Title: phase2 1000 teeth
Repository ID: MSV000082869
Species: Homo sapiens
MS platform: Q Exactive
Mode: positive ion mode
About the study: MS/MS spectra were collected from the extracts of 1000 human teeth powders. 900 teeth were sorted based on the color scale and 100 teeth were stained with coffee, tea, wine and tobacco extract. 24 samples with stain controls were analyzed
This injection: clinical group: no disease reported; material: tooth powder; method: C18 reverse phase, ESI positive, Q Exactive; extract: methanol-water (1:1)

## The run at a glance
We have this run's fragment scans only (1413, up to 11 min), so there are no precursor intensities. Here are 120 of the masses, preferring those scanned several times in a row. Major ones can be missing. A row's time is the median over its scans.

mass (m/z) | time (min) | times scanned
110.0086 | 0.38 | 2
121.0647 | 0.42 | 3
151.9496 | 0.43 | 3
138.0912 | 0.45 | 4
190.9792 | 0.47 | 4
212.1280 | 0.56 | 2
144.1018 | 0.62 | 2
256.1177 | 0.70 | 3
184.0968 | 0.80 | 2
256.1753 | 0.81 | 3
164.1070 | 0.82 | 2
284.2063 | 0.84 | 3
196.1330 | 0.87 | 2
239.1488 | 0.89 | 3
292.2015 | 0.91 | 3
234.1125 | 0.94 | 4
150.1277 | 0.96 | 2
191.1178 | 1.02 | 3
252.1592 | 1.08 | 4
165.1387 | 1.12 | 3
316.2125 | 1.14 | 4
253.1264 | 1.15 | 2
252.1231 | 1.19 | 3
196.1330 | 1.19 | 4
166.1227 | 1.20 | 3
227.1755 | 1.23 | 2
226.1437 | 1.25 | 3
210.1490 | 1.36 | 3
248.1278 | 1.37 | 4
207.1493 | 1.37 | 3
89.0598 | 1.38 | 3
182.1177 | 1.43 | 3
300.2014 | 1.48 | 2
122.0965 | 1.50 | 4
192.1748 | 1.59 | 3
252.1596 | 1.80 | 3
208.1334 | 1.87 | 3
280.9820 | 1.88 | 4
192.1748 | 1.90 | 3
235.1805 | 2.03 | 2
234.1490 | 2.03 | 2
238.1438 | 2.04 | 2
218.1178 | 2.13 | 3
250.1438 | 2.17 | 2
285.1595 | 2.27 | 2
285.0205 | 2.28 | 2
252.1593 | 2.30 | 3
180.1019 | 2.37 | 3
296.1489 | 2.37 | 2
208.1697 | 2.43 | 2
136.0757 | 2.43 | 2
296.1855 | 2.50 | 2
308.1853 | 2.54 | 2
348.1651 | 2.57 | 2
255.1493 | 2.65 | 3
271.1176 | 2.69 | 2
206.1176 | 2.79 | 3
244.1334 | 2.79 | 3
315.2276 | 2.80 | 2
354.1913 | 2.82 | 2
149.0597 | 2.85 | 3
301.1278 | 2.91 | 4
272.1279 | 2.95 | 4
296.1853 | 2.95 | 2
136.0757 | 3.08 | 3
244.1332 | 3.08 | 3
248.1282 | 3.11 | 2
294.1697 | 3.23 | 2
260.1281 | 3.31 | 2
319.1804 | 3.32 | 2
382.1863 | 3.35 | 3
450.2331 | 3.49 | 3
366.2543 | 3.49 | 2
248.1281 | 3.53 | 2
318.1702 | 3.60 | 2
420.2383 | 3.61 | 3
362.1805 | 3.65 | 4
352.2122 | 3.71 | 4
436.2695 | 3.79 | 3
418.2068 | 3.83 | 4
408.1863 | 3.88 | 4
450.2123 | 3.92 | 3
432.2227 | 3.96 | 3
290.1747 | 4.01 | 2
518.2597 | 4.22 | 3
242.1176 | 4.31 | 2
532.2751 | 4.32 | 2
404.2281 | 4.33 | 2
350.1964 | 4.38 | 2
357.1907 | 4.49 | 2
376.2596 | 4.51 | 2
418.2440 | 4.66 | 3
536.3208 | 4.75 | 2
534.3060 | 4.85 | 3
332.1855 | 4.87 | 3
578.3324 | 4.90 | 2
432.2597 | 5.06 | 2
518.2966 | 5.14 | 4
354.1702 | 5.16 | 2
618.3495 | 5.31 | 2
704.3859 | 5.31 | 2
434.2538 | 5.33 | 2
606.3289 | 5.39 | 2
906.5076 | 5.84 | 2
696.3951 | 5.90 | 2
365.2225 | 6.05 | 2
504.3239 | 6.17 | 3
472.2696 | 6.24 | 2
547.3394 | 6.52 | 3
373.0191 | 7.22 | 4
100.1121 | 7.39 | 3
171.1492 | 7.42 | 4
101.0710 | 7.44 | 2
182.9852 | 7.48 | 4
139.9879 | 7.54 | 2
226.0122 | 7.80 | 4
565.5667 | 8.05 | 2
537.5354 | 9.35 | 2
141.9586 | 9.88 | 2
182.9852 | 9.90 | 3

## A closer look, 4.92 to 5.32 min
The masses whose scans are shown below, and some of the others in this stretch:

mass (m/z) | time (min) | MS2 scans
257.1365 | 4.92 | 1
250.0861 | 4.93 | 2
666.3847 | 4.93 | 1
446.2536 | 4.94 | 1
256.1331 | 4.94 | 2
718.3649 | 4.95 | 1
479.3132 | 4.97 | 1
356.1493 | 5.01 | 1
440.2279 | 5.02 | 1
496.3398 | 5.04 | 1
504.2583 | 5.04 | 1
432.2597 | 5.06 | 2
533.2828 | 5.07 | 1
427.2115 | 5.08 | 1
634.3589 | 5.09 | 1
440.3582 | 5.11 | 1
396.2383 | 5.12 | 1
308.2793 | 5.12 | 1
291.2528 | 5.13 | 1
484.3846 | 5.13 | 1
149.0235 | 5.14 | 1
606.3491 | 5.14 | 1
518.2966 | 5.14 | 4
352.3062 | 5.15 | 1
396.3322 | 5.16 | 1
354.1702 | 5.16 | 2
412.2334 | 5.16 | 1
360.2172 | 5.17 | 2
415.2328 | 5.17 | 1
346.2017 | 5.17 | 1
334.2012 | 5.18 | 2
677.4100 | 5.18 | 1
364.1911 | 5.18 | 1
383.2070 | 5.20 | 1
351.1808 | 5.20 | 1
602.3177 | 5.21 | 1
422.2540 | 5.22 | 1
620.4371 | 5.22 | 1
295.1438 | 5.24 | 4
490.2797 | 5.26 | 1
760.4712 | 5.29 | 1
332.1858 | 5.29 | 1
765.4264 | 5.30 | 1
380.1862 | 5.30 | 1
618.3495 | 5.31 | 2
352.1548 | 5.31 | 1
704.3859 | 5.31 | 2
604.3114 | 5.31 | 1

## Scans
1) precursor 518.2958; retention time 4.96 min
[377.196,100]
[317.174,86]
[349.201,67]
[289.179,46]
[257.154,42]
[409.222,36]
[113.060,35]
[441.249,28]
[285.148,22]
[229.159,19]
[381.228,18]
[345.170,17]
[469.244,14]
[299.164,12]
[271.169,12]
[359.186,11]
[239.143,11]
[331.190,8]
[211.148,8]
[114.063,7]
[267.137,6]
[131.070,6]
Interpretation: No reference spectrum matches. No confident formula. By mass alone: 131.070 C6H11O3+, 113.060 C6H9O2+.

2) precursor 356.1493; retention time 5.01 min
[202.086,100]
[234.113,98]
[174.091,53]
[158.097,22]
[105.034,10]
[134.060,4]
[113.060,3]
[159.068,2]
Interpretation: Ion formula C20H22NO5+; adduct and structure open. Class: Benzene and substituted derivatives.

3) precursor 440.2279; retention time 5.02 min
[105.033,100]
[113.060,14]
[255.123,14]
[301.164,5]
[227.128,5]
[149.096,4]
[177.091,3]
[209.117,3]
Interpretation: Tentative composition C22H34NO8+.
Candidates for C22H30O8 [M+NH4]+, with the chance of each:
COC1OC2COC(C)(C)OC2C2OC(C)(C)OC2C1(C)OC(=O)c1ccccc1, p=0.15
not listed, p=0.85

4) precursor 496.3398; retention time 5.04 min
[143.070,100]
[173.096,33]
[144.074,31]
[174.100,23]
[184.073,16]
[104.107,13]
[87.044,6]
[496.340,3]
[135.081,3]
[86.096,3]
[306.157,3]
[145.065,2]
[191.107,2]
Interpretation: Ion formula C24H51NO7P+; adduct and structure open. Class: Glycerophospholipids.

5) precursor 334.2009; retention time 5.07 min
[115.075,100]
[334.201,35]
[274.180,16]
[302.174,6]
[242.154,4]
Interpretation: Fragments: 274.180 C17H24NO2+, 115.075 C6H11O2+. Tentative composition C19H28NO4+.

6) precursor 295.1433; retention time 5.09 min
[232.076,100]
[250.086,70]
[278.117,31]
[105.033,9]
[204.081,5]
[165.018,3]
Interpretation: C18H15NO2, seen as [M+NH4]+. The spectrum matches Ethyl 2-cyano-3,3-diphenylacrylate, CCOC(=O)C(C#N)=C(c1ccccc1)c1ccccc1 (MSI level 2).

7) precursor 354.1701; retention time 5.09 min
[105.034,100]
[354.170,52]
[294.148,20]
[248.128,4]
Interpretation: Ion formula C21H24NO4+; adduct and structure open.

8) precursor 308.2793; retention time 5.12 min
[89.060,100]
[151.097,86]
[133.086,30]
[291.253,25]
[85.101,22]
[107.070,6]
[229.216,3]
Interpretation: Peaks explained: 291.253 C16H35O4+, 151.097 C6H15O4+, 107.070 C4H11O3+, 85.101 C6H13+. [M+NH4]+ of C16H34O4; a weak lead is 2-[2-(2-decoxyethoxy)ethoxy]ethanol, CCCCCCCCCCOCCOCCOCCO or something close to it. Class: Organooxygen compounds.

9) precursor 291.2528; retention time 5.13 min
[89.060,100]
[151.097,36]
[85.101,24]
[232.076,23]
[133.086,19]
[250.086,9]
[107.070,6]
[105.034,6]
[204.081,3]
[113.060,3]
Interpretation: Elutes with scan 8, and together they fit one molecule, C16H34O4, as [M+NH4]+ there and [M+H]+ here. That would make the ion C16H35O4+.

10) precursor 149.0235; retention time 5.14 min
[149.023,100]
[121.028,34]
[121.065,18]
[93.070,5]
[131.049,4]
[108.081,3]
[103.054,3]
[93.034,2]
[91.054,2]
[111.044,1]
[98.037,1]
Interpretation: Ion formula C8H5O3+; adduct and structure open. This scan alone may not settle the call.

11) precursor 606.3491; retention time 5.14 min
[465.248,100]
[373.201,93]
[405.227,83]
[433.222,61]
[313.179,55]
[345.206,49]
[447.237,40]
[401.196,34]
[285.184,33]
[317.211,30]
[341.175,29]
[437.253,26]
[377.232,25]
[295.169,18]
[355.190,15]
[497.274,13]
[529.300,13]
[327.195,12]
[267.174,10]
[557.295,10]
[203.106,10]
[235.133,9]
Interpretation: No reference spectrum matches. No confident formula.

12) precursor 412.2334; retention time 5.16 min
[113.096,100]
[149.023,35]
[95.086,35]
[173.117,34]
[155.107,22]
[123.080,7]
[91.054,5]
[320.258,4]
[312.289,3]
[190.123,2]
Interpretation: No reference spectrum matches. Candidate ion formulas, none certain: C21H34NO7+ 0.88. Under C21H34NO7+: assigned ions: 173.117 C9H17O3+, 149.023 C8H5O3+, 113.096 C7H13O+, 95.086 C7H11+.

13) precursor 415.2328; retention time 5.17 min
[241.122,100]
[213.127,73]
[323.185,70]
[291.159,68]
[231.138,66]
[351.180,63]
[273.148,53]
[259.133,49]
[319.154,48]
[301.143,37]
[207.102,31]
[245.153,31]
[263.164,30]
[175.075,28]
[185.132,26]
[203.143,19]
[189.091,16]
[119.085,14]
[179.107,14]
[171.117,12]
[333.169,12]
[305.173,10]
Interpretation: Ion C21H35O8+, likely [M+H]+ of C21H34O8; structure open.

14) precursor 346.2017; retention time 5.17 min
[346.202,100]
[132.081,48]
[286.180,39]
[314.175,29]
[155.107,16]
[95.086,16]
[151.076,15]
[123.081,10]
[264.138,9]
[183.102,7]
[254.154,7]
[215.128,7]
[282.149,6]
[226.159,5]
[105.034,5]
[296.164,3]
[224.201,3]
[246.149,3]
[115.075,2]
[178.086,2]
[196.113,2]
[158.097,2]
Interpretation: Fragments: 314.175 C19H24NO3+, 286.180 C18H24NO2+, 155.107 C9H15O2+, 132.081 C9H10N+. Tentative composition C20H28NO4+.

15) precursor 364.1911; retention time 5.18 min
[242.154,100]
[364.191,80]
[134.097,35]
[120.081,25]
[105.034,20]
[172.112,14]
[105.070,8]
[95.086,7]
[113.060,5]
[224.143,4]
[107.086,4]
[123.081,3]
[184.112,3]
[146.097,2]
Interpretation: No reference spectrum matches. Candidate ion formulas, none certain: C23H26NO3+ 0.86. Top candidate: [M+H]+ of C23H25NO3. By mass alone: 172.112 C12H14N+, 134.097 C9H12N+, 120.081 C8H10N+, 105.070 C8H9+, 95.086 C7H11+. Commonly read as 120.081 (phenylalanine immonium), though other structures fit.

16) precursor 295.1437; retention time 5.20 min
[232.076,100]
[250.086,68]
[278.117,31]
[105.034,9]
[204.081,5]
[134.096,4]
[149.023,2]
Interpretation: Putatively Ethyl 2-cyano-3,3-diphenylacrylate (C18H15NO2, [M+NH4]+): C(C#N)(C(=O)OCC)=C(c1ccccc1)c1ccccc1

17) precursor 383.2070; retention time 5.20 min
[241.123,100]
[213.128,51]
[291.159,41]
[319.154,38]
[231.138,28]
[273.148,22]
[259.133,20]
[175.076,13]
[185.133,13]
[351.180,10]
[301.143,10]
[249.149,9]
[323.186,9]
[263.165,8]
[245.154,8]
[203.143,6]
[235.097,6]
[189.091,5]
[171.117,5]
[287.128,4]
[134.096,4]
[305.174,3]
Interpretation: Peaks explained: 319.154 C18H23O5+, 291.159 C17H23O4+, 273.148 C17H21O3+, 231.138 C15H19O2+. Ion C20H31O7+, likely [M+H]+ of C20H30O7; structure open. Much of the strong signal is not assigned to this ion.

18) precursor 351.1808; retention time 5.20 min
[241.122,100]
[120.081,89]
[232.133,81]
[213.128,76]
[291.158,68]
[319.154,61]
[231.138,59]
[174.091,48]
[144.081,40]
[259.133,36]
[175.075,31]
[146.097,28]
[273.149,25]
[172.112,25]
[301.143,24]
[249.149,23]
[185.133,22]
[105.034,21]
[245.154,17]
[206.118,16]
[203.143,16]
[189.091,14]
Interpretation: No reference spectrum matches. No confident formula. Neutral losses: CH4O to 319.154. By mass alone: 172.112 C12H14N+, 146.097 C10H12N+, 144.081 C10H10N+, 120.081 C8H10N+. Commonly read as 120.081 (phenylalanine immonium), though other structures fit.

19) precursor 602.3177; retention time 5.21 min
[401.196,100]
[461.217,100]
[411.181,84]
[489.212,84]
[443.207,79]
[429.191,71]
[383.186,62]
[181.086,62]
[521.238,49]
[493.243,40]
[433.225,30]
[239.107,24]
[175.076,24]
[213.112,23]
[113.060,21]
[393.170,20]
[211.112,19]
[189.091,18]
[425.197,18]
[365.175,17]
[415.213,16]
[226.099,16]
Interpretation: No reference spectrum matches. No confident formula. By mass alone: 113.060 C6H9O2+.

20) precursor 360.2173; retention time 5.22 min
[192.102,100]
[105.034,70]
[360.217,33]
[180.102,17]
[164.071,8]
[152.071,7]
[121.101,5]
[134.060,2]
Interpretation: Assigned ions: 192.102 C11H14NO2+, 180.102 C10H14NO2+, 164.071 C9H10NO2+, 105.034 C7H5O+. Ion formula C21H30NO4+; adduct and structure open.

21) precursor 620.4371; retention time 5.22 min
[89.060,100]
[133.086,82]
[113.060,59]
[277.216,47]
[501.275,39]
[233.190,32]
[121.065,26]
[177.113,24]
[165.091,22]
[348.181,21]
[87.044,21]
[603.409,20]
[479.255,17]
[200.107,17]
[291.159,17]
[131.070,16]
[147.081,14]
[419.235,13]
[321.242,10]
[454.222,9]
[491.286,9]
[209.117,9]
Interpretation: Peaks explained: 133.086 C6H13O3+, 113.060 C6H9O2+, 89.060 C4H9O2+. Ion C32H62NO10+, likely [M+NH4]+ of C32H58O10; structure open.
Candidates for C32H58O10 [M+NH4]+, with the chance of each:
Igepal CA, CC(C)(C)CC(C)(C)c1ccc(OCCOCCOCCOCCOCCOCCOCCOCCOCCO)cc1, p=0.48
CCCCCCCCc1ccc(OCCOCCOCCOCCOCCOCCOCCOCCOCCO)cc1, p=0.10
not listed, p=0.42

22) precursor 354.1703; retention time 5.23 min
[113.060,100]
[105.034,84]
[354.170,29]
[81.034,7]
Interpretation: Fragment formulas: 113.060 C6H9O2+, 105.034 C7H5O+. Ion formula C21H24NO4+; adduct and structure open.

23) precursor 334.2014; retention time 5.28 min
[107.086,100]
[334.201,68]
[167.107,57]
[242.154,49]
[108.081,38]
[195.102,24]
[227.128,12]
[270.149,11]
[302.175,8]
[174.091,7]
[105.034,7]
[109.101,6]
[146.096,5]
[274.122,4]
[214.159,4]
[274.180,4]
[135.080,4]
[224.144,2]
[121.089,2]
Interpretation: Fragments: 242.154 C16H20NO+, 227.128 C12H19O4+, 195.102 C11H15O3+, 167.107 C10H15O2+, 108.081 C7H10N+, 107.086 C8H11+. Ion formula C19H28NO4+; adduct and structure open.

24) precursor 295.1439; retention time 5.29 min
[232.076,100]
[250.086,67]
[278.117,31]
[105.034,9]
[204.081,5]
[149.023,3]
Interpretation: C18H15NO2, seen as [M+NH4]+. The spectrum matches Ethyl 2-cyano-3,3-diphenylacrylate, CCOC(=O)C(C#N)=C(c1ccccc1)c1ccccc1 (MSI level 2).

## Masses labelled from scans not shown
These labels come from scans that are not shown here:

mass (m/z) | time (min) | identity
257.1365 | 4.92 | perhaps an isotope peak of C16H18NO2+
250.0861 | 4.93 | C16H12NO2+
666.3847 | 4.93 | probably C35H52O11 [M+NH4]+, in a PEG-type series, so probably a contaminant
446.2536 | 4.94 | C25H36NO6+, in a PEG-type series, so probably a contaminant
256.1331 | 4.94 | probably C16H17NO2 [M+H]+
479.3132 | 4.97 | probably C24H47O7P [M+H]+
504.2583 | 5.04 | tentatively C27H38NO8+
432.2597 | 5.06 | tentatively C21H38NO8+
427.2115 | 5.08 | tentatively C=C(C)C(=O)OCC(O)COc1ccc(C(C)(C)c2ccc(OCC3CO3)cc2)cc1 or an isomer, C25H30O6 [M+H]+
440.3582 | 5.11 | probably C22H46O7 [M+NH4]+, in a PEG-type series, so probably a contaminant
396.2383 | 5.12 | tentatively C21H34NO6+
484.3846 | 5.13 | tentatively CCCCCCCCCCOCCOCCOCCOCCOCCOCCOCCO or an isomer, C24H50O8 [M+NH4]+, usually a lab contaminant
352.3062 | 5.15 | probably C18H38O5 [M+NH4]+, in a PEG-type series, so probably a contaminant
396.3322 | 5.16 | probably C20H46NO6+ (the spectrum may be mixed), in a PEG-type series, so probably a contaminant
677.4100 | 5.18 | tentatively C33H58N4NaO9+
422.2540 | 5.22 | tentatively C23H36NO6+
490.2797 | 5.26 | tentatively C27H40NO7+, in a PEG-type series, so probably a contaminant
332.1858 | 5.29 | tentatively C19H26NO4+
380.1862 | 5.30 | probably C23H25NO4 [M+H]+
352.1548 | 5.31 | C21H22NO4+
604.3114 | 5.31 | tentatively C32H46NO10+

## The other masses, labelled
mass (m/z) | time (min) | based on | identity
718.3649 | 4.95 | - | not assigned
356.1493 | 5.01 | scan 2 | C20H22NO5+
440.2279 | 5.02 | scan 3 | tentatively C22H34NO8+
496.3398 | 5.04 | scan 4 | C24H51NO7P+
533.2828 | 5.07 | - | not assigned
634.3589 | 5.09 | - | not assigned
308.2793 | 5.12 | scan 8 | tentatively 2-[2-(2-decoxyethoxy)ethoxy]ethanol or an isomer, C16H34O4 [M+NH4]+, usually a lab contaminant
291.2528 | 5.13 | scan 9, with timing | probably [M+H]+ of the molecule that gives 308.2793 (tentatively 2-[2-(2-decoxyethoxy)ethoxy]ethanol or an isomer), usually a lab contaminant
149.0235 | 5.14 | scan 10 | probably C8H5O3+
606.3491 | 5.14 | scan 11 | not assigned
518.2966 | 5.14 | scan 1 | not assigned
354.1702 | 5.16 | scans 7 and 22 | C21H24NO4+
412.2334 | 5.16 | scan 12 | not assigned
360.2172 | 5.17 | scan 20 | C21H30NO4+
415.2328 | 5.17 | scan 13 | probably C21H34O8 [M+H]+
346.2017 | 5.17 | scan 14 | tentatively C20H28NO4+
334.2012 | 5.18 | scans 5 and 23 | tentatively C19H28NO4+
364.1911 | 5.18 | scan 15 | not assigned
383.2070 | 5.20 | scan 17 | probably C20H30O7 [M+H]+ (the spectrum may be mixed)
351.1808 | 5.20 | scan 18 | not assigned
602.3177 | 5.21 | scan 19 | not assigned
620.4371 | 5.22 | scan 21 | probably C32H58O10 [M+NH4]+
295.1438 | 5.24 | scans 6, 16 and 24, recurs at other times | putatively Ethyl 2-cyano-3,3-diphenylacrylate, C18H15NO2 [M+NH4]+ (perhaps background, or a peak's tail)
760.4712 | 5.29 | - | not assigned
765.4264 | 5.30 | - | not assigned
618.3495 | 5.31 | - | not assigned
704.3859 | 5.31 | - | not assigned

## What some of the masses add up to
- At 5.12 min, 2 masses probably come from one molecule, tentatively 2-[2-(2-decoxyethoxy)ethoxy]ethanol or an isomer (C16H34O4), usually a lab contaminant: 308.2793 [M+NH4]+ and 291.2528 [M+H]+.